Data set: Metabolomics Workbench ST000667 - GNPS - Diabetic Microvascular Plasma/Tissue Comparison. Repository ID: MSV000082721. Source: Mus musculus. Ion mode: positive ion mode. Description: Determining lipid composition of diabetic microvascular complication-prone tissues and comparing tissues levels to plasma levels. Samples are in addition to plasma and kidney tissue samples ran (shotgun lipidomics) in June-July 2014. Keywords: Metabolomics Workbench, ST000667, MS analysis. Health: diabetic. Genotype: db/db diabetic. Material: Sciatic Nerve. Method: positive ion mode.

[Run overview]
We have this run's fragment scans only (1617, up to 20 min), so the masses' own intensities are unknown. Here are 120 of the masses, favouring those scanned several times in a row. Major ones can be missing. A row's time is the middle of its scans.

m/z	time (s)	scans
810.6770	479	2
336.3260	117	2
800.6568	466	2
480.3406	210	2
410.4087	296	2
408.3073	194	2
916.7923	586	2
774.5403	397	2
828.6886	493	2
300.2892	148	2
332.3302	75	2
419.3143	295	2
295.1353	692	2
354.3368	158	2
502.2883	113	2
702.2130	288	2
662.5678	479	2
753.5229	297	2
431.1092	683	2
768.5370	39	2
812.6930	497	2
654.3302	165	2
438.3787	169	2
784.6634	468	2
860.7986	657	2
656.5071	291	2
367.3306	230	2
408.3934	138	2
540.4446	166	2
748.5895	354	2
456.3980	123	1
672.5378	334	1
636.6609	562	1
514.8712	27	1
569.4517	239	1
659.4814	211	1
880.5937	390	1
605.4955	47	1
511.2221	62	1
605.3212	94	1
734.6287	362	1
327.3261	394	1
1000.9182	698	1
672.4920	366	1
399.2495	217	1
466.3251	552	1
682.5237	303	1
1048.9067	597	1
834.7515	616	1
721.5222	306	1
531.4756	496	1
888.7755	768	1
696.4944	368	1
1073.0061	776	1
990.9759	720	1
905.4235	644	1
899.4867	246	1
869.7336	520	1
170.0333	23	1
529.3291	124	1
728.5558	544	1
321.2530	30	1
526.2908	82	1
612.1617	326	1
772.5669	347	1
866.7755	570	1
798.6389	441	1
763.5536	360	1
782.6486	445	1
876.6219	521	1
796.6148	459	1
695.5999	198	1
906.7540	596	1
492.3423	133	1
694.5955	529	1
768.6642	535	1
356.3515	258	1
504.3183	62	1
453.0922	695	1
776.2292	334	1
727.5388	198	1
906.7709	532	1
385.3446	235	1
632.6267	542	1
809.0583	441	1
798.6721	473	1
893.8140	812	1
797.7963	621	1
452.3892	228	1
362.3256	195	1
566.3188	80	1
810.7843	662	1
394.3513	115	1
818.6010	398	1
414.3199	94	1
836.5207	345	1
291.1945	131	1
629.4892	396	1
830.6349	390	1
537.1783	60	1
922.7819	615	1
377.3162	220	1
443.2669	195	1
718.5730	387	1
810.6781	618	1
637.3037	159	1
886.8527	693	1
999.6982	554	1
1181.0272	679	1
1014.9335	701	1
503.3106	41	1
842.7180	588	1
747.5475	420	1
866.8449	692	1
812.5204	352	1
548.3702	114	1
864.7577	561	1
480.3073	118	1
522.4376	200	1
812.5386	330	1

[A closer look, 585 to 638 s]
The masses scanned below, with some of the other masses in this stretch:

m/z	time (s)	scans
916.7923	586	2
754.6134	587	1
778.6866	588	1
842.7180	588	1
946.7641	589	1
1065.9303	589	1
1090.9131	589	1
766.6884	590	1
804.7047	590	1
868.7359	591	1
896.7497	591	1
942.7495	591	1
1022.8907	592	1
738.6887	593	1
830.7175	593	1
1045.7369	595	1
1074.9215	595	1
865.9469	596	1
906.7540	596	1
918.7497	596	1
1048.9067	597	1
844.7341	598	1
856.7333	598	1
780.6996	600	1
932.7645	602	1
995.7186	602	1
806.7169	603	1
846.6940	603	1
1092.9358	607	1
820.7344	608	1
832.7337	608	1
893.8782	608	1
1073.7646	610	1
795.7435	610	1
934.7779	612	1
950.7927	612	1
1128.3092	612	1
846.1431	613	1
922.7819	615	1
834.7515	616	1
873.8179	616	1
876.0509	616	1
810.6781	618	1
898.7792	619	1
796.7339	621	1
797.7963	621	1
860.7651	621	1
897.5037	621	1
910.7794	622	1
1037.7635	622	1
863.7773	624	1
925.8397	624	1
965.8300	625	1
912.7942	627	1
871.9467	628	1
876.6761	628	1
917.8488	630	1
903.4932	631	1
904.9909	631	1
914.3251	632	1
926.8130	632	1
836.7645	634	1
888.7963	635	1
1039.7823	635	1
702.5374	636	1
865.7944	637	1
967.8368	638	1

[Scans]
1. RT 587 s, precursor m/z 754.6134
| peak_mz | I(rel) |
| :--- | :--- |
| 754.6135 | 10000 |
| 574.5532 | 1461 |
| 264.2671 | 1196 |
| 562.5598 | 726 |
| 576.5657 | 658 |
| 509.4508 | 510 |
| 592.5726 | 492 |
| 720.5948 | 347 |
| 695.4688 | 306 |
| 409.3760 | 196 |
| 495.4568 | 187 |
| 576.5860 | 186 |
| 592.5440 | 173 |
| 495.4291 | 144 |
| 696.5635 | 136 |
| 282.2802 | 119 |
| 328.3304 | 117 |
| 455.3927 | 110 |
hexosylceramide; HexCer 18:1;O2/20:1; C44H83NO8; [M+H]+.
Peak formulas, by exact mass: 264.2671 C18H34N+; 282.2802 C18H36NO+; 562.5598 C37H72NO2+; 574.5532 C38H72NO2+; 592.5440 C41H70NO+; 754.6135 C44H84NO8+ (precursor)

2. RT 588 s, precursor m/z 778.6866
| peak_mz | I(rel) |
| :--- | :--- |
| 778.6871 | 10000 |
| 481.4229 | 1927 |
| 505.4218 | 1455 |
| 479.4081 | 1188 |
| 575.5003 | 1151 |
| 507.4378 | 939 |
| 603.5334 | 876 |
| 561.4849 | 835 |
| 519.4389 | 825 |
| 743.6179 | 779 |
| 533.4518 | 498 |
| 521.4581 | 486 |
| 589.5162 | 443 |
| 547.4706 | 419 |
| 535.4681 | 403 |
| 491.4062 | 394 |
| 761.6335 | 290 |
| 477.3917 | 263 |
Level 3: TG 45:2 | C48H88O6 | [M+NH4]+.
Peak formulas, by exact mass: 477.3917 C30H53O4+; 479.4081 C30H55O4+; 481.4229 C30H57O4+; 491.4062 C31H55O4+; 505.4218 C32H57O4+; 507.4378 C32H59O4+; 519.4389 C33H59O4+; 521.4581 C33H61O4+; 547.4706 C35H63O4+; 561.4849 C36H65O4+; 575.5003 C37H67O4+; 589.5162 C38H69O4+; 603.5334 C39H71O4+; 778.6871 C48H92NO6+ (precursor)

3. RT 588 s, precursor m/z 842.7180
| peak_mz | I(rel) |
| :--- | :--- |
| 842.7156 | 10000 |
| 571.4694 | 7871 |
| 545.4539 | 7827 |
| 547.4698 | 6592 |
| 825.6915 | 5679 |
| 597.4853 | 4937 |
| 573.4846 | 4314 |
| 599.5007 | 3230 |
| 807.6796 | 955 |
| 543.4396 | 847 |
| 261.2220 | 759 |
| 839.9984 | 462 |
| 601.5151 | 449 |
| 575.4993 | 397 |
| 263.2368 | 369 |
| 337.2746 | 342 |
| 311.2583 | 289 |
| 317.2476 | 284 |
Lipid: TG 50:5 (C53H92O6, [M+NH4]+). Only the total of carbons and double bonds is known.
Peak formulas, by exact mass: 261.2220 C18H29O+; 263.2368 C18H31O+; 337.2746 C21H37O3+; 543.4396 C35H59O4+; 545.4539 C35H61O4+; 547.4698 C35H63O4+; 571.4694 C37H63O4+; 573.4846 C37H65O4+; 575.4993 C37H67O4+; 597.4853 C39H65O4+; 599.5007 C39H67O4+; 601.5151 C39H69O4+; 825.6915 C53H93O6+ loss of NH3; 842.7156 C53H96NO6+ (precursor)

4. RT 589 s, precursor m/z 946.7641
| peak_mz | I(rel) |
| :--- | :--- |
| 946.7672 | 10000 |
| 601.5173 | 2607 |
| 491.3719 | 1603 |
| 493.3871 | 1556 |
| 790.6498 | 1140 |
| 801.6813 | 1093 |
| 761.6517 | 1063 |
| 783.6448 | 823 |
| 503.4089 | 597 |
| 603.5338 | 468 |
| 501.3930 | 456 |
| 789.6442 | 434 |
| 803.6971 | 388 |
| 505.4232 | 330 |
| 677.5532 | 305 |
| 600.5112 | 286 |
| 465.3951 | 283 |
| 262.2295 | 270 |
Tentative composition C57H104NO9+. The call may need more than this one scan. (p = 0.60).
Peak formulas, by exact mass: 465.3951 C29H53O4+; 501.3930 C32H53O4+; 503.4089 C32H55O4+; 505.4232 C32H57O4+; 601.5173 C39H69O4+; 603.5338 C39H71O4+; 677.5532 C38H77O9+; 761.6517 C44H89O9+; 783.6448 C50H87O6+; 790.6498 C48H88NO7+; 946.7672 C57H104NO9+ (precursor)

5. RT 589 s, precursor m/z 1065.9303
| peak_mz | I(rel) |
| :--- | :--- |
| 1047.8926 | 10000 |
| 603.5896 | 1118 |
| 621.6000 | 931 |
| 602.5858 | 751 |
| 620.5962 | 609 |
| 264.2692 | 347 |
Tentative composition C64H125N2O9+. Another ion of the same compound would help confirm this. Much of the strong signal is not assigned to this ion.

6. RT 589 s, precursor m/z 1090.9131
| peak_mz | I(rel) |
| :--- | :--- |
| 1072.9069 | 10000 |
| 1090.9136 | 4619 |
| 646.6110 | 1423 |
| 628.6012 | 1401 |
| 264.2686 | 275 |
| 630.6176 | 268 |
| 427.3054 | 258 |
Tentatively CCCCCCC=CCCCCCCCCCC(=O)OC1C(OCC(NC(=O)C(O)CCCCCCCCCCCCCCC=CCCCCCCCC)C(O)C=CCCCCCCCCCCC)OC(CO)C(O)C1O or a related isomer (C66H123NO10, [M+H]+). (p = 0.53). Likely class: Sphingolipids.
Peak formulas, by exact mass: 628.6012 C42H78NO2+; 646.6110 C42H80NO3+; 1072.9069 C66H122NO9+ loss of H2O; 1090.9136 C66H124NO10+ (precursor)

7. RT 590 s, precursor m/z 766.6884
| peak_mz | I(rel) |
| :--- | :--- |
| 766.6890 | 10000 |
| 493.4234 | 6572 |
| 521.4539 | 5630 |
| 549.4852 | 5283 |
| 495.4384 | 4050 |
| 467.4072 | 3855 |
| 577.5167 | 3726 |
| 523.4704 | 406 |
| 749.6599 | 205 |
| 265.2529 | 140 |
Lipid: TG 44:1 (C47H88O6, [M+NH4]+).
Peak formulas, by exact mass: 467.4072 C29H55O4+; 493.4234 C31H57O4+; 495.4384 C31H59O4+; 521.4539 C33H61O4+; 523.4704 C33H63O4+; 549.4852 C35H65O4+; 577.5167 C37H69O4+; 766.6890 C47H92NO6+ (precursor)

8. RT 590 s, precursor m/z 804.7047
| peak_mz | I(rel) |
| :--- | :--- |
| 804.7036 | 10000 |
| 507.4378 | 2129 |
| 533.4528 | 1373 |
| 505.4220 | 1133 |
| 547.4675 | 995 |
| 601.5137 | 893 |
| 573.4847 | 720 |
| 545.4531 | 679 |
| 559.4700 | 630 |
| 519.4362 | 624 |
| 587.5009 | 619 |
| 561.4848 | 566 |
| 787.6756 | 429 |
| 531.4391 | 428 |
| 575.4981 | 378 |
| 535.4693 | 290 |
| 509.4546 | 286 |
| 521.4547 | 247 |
[M+NH4]+ of TG 47:3, C50H90O6 (rule-based lipid annotation). Only the total of carbons and double bonds is known.
Peak formulas, by exact mass: 505.4220 C32H57O4+; 507.4378 C32H59O4+; 509.4546 C32H61O4+; 521.4547 C33H61O4+; 531.4391 C34H59O4+; 533.4528 C34H61O4+; 535.4693 C34H63O4+; 545.4531 C35H61O4+; 559.4700 C36H63O4+; 561.4848 C36H65O4+; 573.4847 C37H65O4+; 587.5009 C38H67O4+; 787.6756 C50H91O6+ loss of NH3; 804.7036 C50H94NO6+ (precursor)

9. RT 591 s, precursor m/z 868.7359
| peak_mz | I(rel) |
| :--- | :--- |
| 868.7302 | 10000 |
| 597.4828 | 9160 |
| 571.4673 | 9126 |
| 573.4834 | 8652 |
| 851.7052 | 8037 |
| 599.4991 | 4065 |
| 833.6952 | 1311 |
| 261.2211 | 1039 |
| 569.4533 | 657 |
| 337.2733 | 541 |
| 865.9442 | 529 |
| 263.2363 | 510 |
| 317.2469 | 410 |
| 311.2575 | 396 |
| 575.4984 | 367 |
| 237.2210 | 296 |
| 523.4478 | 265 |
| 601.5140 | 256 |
Level 4: C55H98NO6+.
Peak formulas, by exact mass: 261.2211 C18H29O+; 263.2363 C18H31O+; 311.2575 C19H35O3+; 317.2469 C21H33O2+; 337.2733 C21H37O3+; 569.4533 C37H61O4+; 599.4991 C39H67O4+; 868.7302 C55H98NO6+ (precursor)

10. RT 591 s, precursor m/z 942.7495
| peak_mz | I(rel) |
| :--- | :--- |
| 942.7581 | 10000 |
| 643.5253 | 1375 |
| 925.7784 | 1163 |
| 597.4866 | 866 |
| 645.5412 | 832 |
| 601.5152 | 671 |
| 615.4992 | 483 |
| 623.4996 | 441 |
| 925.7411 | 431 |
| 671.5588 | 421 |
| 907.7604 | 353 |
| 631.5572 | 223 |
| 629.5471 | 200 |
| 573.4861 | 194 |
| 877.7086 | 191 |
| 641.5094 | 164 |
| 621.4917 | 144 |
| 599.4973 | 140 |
Lipid: TG 58:11 (C61H96O6, [M+NH4]+).
Peak formulas, by exact mass: 573.4861 C37H65O4+; 597.4866 C39H65O4+; 601.5152 C39H69O4+; 615.4992 C39H67O5+; 621.4917 C41H65O4+; 623.4996 C41H67O4+; 629.5471 C41H73O4+; 641.5094 C41H69O5+; 643.5253 C41H71O5+; 645.5412 C41H73O5+; 671.5588 C43H75O5+; 877.7086 C60H93O4+; 942.7581 C61H100NO6+ (precursor)

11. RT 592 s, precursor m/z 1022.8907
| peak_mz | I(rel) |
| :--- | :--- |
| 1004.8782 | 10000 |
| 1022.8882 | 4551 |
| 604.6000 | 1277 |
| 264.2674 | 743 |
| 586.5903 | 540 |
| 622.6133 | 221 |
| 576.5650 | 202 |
Ion C62H120NO9+, likely [M+H]+ of C62H119NO9; structure open. (p = 0.96). Likely class: Sphingolipids.
Candidates for C62H119NO9 [M+H]+, with the chance of each: CCCCCCCCCCCCCC=CC(O)C(COC1OC(CO)C(O)C(O)C1OC(=O)CCCCCCCCCCCCCCC)NC(=O)CCCCCCCCCCCCCCCCCCCCC (in silico): 0.20; CCCCCCCCCCCCCC=CC(O)C(COC1OC(COC(=O)CCCCCCCCCCCCCCC)C(O)C(O)C1O)NC(=O)CCCCCCCCCCCCCCCCCCCCC (in silico): 0.04; other: 0.76
Peak formulas, by exact mass: 264.2674 C18H34N+; 586.5903 C40H76NO+; 604.6000 C40H78NO2+; 1004.8782 C62H118NO8+ loss of H2O; 1022.8882 C62H120NO9+ (precursor)

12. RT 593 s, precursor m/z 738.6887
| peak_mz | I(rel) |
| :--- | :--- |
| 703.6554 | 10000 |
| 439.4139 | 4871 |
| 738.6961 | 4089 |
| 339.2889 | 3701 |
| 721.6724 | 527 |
Ion C46H92NO5+, likely [M+NH4]+ of C46H88O5; structure open. (p = 1.00). Likely class: Glycerolipids.
Peak formulas, by exact mass: 339.2889 C21H39O3+; 439.4139 C28H55O3+; 703.6554 C46H87O4+ loss of H2O + NH3; 721.6724 C46H89O5+ loss of NH3; 738.6961 C46H92NO5+ (precursor)

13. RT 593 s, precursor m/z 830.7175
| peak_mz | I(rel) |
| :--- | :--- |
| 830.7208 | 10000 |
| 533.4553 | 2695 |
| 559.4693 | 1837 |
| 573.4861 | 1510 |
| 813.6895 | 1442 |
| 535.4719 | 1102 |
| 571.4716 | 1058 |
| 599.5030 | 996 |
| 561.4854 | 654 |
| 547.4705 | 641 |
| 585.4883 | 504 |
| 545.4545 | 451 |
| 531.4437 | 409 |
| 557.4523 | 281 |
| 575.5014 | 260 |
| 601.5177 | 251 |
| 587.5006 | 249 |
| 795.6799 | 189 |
Ion formula C52H96NO6+; adduct and structure open. (p = 0.99). Likely class: Glycerolipids.
Peak formulas, by exact mass: 531.4437 C34H59O4+; 533.4553 C34H61O4+; 535.4719 C34H63O4+; 545.4545 C35H61O4+; 547.4705 C35H63O4+; 559.4693 C36H63O4+; 561.4854 C36H65O4+; 571.4716 C37H63O4+; 573.4861 C37H65O4+; 575.5014 C37H67O4+; 585.4883 C38H65O4+; 587.5006 C38H67O4+; 599.5030 C39H67O4+; 601.5177 C39H69O4+; 830.7208 C52H96NO6+ (precursor)

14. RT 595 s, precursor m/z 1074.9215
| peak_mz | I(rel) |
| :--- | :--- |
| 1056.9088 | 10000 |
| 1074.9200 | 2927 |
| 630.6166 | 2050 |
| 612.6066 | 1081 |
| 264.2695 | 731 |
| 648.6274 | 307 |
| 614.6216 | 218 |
Ion C66H124NO9+, likely [M+H]+ of C66H123NO9; structure open. (p = 0.96). Likely class: Sphingolipids.
Candidates for C66H123NO9 [M+H]+, with the chance of each: CCCCCCC=CCCCCCCCCCC(=O)OC1C(OCC(NC(=O)CCCCCCCCCCCCCC=CCCCCCCCC)C(O)C=CCCCCCCCCCCCCC)OC(CO)C(O)C1O (in silico): 0.17; other: 0.83
Peak formulas, by exact mass: 264.2695 C18H34N+; 612.6066 C42H78NO+; 630.6166 C42H80NO2+; 1056.9088 C66H122NO8+ loss of H2O; 1074.9200 C66H124NO9+ (precursor)

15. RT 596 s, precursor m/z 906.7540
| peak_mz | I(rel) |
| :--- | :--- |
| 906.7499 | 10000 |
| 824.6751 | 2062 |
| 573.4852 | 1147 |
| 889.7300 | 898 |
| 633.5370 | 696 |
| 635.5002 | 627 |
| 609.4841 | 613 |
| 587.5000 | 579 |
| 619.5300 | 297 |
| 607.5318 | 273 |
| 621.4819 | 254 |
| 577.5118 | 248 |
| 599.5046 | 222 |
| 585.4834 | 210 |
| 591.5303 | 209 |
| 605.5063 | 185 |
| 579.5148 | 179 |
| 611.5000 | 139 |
Ion formula C58H100NO6+; adduct and structure open. (p = 0.96). Likely class: Glycerolipids.
Peak formulas, by exact mass: 573.4852 C37H65O4+; 579.5148 C40H67O2+; 587.5000 C38H67O4+; 591.5303 C38H71O4+; 599.5046 C39H67O4+; 607.5318 C38H71O5+; 609.4841 C40H65O4+; 611.5000 C40H67O4+; 619.5300 C39H71O5+; 635.5002 C42H67O4+; 824.6751 C52H90NO6+ loss of C6H10; 889.7300 C58H97O6+ loss of NH3; 906.7499 C58H100NO6+ (precursor)

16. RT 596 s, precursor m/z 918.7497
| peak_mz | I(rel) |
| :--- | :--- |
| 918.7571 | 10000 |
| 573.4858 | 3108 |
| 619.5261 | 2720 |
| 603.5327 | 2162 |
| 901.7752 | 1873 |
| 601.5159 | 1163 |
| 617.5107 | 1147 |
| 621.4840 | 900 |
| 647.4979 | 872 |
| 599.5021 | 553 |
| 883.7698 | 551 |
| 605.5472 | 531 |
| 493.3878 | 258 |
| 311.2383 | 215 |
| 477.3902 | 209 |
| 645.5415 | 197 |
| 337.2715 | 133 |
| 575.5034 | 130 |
Lipid: TG 56:9 (C59H96O6, [M+NH4]+). Sum composition; the individual chains are not resolved.
Peak formulas, by exact mass: 311.2383 C22H31O+; 337.2715 C21H37O3+; 573.4858 C37H65O4+; 575.5034 C37H67O4+; 599.5021 C39H67O4+; 601.5159 C39H69O4+; 603.5327 C39H71O4+; 605.5472 C39H73O4+; 617.5107 C39H69O5+; 619.5261 C39H71O5+; 621.4840 C41H65O4+; 645.5415 C41H73O5+; 918.7571 C59H100NO6+ (precursor)

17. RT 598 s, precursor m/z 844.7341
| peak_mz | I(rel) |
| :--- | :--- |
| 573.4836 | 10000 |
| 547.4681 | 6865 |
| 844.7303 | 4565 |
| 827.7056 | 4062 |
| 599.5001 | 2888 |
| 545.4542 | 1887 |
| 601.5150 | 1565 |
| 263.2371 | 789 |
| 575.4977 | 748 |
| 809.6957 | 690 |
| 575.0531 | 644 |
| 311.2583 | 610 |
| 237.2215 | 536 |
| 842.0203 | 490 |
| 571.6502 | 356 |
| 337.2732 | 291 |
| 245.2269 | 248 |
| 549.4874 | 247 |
Ion formula C53H98NO6+; adduct and structure open. (p = 1.00). Likely class: Glycerolipids.
Peak formulas, by exact mass: 237.2215 C16H29O+; 263.2371 C18H31O+; 311.2583 C19H35O3+; 545.4542 C35H61O4+; 547.4681 C35H63O4+; 573.4836 C37H65O4+; 599.5001 C39H67O4+; 601.5150 C39H69O4+; 844.7303 C53H98NO6+ (precursor)

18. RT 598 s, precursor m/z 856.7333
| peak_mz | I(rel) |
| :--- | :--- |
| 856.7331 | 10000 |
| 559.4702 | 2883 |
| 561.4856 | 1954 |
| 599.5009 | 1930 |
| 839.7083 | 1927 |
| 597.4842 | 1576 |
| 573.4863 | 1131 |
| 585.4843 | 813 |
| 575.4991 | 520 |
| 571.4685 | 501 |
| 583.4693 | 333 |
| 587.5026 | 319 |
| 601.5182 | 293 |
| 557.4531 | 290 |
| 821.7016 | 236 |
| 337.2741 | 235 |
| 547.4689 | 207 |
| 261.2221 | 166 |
Lipid: TG 51:5 (C54H94O6, [M+NH4]+).
Peak formulas, by exact mass: 261.2221 C18H29O+; 337.2741 C21H37O3+; 547.4689 C35H63O4+; 557.4531 C36H61O4+; 559.4702 C36H63O4+; 561.4856 C36H65O4+; 571.4685 C37H63O4+; 573.4863 C37H65O4+; 583.4693 C38H63O4+; 585.4843 C38H65O4+; 587.5026 C38H67O4+; 597.4842 C39H65O4+; 599.5009 C39H67O4+; 601.5182 C39H69O4+; 821.7016 C54H93O5+ loss of H2O + NH3; 839.7083 C54H95O6+ loss of NH3; 856.7331 C54H98NO6+ (precursor)

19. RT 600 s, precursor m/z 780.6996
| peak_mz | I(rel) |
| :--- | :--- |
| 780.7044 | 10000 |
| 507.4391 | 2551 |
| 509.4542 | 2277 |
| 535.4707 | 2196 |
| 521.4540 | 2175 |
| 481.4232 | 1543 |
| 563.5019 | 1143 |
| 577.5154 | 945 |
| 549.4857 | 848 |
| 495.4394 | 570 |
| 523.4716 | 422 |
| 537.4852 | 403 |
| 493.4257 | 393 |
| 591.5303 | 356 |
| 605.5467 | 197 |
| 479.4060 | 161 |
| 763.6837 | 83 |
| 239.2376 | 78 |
Lipid: TG 45:1 (C48H90O6, [M+NH4]+).
Peak formulas, by exact mass: 479.4060 C30H55O4+; 481.4232 C30H57O4+; 493.4257 C31H57O4+; 495.4394 C31H59O4+; 507.4391 C32H59O4+; 509.4542 C32H61O4+; 521.4540 C33H61O4+; 523.4716 C33H63O4+; 535.4707 C34H63O4+; 537.4852 C34H65O4+; 549.4857 C35H65O4+; 563.5019 C36H67O4+; 577.5154 C37H69O4+; 605.5467 C39H73O4+; 780.7044 C48H94NO6+ (precursor)

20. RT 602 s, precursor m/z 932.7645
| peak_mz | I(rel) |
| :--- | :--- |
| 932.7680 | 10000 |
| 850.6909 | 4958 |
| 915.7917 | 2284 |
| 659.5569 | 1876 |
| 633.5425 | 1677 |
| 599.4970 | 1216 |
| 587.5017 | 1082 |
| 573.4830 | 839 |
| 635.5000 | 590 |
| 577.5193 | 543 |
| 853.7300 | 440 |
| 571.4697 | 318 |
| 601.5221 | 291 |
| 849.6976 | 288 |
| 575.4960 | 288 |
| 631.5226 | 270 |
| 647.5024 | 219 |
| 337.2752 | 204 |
Tentative composition C60H102NO6+. (p = 0.86). Likely class: Glycerolipids.
Peak formulas, by exact mass: 337.2752 C21H37O3+; 571.4697 C37H63O4+; 577.5193 C37H69O4+; 587.5017 C38H67O4+; 601.5221 C39H69O4+; 633.5425 C40H73O5+; 635.5000 C42H67O4+; 647.5024 C43H67O4+; 659.5569 C42H75O5+; 849.6976 C55H93O6+ loss of C5H9N; 850.6909 C54H92NO6+ loss of C6H10; 853.7300 C55H97O6+ loss of C5H5N; 932.7680 C60H102NO6+ (precursor)

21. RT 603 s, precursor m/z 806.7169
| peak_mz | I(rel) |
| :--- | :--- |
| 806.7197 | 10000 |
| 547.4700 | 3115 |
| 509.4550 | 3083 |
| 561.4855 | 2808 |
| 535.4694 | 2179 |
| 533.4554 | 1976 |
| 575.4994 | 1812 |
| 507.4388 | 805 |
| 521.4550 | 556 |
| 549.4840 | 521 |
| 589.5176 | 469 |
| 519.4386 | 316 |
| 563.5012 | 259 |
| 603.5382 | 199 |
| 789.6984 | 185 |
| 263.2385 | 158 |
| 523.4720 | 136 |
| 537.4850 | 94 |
Lipid: TG 47:2 (C50H92O6, [M+NH4]+).
Peak formulas, by exact mass: 263.2385 C18H31O+; 507.4388 C32H59O4+; 509.4550 C32H61O4+; 519.4386 C33H59O4+; 521.4550 C33H61O4+; 523.4720 C33H63O4+; 533.4554 C34H61O4+; 535.4694 C34H63O4+; 547.4700 C35H63O4+; 549.4840 C35H65O4+; 561.4855 C36H65O4+; 563.5012 C36H67O4+; 575.4994 C37H67O4+; 589.5176 C38H69O4+; 603.5382 C39H71O4+; 789.6984 C50H93O6+ loss of NH3; 806.7197 C50H96NO6+ (precursor)

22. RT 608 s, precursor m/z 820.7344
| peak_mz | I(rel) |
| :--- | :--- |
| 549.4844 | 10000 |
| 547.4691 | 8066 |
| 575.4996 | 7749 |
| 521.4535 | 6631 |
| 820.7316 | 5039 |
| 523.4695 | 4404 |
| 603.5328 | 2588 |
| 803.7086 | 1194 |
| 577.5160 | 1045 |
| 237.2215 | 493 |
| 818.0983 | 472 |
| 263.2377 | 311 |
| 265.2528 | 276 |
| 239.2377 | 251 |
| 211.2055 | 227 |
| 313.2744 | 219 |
Level 3: TG 48:2 | C51H94O6 | [M+NH4]+. Sum composition; the individual chains are not resolved.
Peak formulas, by exact mass: 237.2215 C16H29O+; 521.4535 C33H61O4+; 523.4695 C33H63O4+; 547.4691 C35H63O4+; 549.4844 C35H65O4+; 575.4996 C37H67O4+; 577.5160 C37H69O4+; 603.5328 C39H71O4+; 803.7086 C51H95O6+ loss of NH3; 820.7316 C51H98NO6+ (precursor)

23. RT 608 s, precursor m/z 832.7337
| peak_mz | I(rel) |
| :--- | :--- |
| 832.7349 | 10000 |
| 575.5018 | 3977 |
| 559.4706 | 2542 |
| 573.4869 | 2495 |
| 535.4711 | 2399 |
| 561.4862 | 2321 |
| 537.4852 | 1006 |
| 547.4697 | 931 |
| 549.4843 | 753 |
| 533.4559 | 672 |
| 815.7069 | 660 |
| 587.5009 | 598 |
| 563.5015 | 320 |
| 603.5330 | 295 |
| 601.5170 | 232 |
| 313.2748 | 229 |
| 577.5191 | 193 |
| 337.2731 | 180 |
[M+NH4]+ of TG 49:3, C52H94O6 (rule-based lipid annotation).
Peak formulas, by exact mass: 313.2748 C19H37O3+; 337.2731 C21H37O3+; 533.4559 C34H61O4+; 535.4711 C34H63O4+; 537.4852 C34H65O4+; 547.4697 C35H63O4+; 549.4843 C35H65O4+; 559.4706 C36H63O4+; 561.4862 C36H65O4+; 563.5015 C36H67O4+; 573.4869 C37H65O4+; 575.5018 C37H67O4+; 577.5191 C37H69O4+; 587.5009 C38H67O4+; 601.5170 C39H69O4+; 603.5330 C39H71O4+; 815.7069 C52H95O6+ loss of NH3; 832.7349 C52H98NO6+ (precursor)

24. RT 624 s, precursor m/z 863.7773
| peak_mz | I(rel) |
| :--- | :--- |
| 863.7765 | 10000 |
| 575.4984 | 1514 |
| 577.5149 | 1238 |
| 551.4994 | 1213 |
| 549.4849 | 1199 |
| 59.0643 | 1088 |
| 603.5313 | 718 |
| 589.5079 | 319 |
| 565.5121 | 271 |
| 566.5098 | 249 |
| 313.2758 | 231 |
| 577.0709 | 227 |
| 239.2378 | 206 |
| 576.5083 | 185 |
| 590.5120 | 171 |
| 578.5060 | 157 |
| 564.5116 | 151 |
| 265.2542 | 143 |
Tentative composition C53H103N2O6+. Another ion of the same compound would help confirm this. (p = 0.83).
Peak formulas, by exact mass: 239.2378 C16H31O+; 265.2542 C18H33O+; 313.2758 C19H37O3+; 551.4994 C35H67O4+; 575.4984 C32H67N2O6+; 590.5120 C37H68NO4+; 863.7765 C53H103N2O6+ (precursor)

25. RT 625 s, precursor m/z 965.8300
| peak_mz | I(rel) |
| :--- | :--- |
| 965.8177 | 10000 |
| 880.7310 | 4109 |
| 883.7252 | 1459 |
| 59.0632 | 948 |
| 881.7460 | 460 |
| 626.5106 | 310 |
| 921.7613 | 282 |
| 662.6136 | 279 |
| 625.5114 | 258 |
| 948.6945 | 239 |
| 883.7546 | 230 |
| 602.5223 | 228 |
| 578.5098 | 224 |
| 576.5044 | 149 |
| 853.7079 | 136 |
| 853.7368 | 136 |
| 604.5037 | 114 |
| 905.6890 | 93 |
Tentative composition C61H109N2O6+. Another ion of the same compound would help confirm this. (p = 0.77).
Peak formulas, by exact mass: 625.5114 C36H69N2O6+; 626.5106 C40H68NO4+; 662.6136 C42H80NO4+; 881.7460 C59H97N2O3+; 921.7613 C58H101N2O6+ loss of C3H8

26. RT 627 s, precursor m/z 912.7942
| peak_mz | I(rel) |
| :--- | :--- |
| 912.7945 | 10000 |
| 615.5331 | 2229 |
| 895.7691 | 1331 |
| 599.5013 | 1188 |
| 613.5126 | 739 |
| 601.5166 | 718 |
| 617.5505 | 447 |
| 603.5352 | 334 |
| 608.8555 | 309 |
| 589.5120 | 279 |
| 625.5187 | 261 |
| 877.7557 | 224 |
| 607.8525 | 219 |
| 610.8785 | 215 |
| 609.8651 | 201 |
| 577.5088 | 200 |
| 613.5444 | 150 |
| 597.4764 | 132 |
Ion formula C58H106NO6+; adduct and structure open. (p = 0.99). Likely class: Glycerolipids.
Peak formulas, by exact mass: 599.5013 C39H67O4+; 601.5166 C39H69O4+; 603.5352 C39H71O4+; 615.5331 C40H71O4+; 617.5505 C40H73O4+; 625.5187 C41H69O4+; 895.7691 C58H103O6+ loss of NH3; 912.7945 C58H106NO6+ (precursor)

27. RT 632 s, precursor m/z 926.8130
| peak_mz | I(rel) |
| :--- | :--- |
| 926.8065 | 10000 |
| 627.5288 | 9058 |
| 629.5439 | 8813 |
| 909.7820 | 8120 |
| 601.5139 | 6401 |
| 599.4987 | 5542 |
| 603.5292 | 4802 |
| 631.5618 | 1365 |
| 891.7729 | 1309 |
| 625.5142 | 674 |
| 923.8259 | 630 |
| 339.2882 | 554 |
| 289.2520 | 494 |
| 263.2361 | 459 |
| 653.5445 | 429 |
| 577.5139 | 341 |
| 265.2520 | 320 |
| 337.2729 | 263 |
The ion is best explained as C59H108NO6+.
Peak formulas, by exact mass: 263.2361 C18H31O+; 289.2520 C20H33O+; 339.2882 C21H39O3+; 631.5618 C41H75O4+

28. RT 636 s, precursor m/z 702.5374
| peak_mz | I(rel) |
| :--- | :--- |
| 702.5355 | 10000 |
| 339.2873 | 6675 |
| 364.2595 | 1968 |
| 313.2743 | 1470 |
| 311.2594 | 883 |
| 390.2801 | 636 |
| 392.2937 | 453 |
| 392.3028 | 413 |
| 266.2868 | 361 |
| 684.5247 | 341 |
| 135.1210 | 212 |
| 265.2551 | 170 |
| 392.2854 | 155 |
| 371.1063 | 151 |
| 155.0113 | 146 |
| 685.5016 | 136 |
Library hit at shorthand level: PE O-34:2 | C39H76NO7P | [M+H]+. Sum composition; the individual chains are not resolved. Compound class: ether phosphatidylethanolamine.
Peak formulas, by exact mass: 265.2551 C18H33O+; 266.2868 C18H36N+; 311.2594 C19H35O3+; 313.2743 C19H37O3+; 339.2873 C21H39O3+; 364.2595 C18H39NO4P+; 390.2801 C20H41NO4P+; 392.2937 C20H43NO4P+

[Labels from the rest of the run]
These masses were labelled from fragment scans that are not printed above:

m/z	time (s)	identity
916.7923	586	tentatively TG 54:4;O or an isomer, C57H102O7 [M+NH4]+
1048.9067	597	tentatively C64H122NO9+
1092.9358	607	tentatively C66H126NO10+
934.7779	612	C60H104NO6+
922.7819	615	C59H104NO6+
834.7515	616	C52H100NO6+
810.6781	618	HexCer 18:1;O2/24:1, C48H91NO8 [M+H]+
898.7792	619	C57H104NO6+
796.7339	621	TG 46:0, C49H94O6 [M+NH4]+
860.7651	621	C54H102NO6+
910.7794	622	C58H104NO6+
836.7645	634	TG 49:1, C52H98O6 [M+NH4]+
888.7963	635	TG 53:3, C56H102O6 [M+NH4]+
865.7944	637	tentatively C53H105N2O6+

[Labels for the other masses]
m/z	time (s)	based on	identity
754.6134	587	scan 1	HexCer 18:1;O2/20:1, C44H83NO8 [M+H]+
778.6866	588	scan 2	TG 45:2, C48H88O6 [M+NH4]+
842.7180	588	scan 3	TG 50:5, C53H92O6 [M+NH4]+
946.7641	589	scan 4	tentatively C57H104NO9+
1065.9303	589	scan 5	tentatively C64H125N2O9+ (the spectrum may be mixed)
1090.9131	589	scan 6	tentatively CCCCCCC=CCCCCCCCCCC(=O)OC1C(OCC(NC(=O)C(O)CCCCCCCCCCCCCCC=CCCCCCCCC)C(O)C=CCCCCCCCCCCC)OC(CO)C(O)C1O or an isomer, C66H123NO10 [M+H]+
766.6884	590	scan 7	TG 44:1, C47H88O6 [M+NH4]+
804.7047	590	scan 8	TG 47:3, C50H90O6 [M+NH4]+
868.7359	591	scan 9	C55H98NO6+
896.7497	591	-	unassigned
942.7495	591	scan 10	TG 58:11, C61H96O6 [M+NH4]+
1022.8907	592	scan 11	probably C62H119NO9 [M+H]+
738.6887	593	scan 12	probably C46H88O5 [M+NH4]+
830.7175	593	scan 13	C52H96NO6+
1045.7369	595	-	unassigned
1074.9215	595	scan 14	probably C66H123NO9 [M+H]+
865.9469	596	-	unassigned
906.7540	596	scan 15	C58H100NO6+
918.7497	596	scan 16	TG 56:9, C59H96O6 [M+NH4]+
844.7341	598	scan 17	C53H98NO6+
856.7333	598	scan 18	TG 51:5, C54H94O6 [M+NH4]+
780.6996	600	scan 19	TG 45:1, C48H90O6 [M+NH4]+
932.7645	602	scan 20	tentatively C60H102NO6+
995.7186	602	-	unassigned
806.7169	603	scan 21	TG 47:2, C50H92O6 [M+NH4]+
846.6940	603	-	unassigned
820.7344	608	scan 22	TG 48:2, C51H94O6 [M+NH4]+
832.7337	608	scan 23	TG 49:3, C52H94O6 [M+NH4]+
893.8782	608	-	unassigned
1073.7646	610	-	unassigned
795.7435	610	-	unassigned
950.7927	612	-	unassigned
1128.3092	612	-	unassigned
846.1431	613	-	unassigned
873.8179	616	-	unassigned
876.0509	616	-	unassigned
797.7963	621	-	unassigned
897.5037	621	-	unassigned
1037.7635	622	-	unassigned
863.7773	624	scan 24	tentatively C53H103N2O6+
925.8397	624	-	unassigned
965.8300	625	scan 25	tentatively C61H109N2O6+
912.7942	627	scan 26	C58H106NO6+
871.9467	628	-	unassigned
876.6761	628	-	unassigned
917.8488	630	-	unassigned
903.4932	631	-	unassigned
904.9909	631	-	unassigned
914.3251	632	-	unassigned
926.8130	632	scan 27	C59H108NO6+
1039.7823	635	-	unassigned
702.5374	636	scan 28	putatively PE O-34:2, C39H76NO7P [M+H]+
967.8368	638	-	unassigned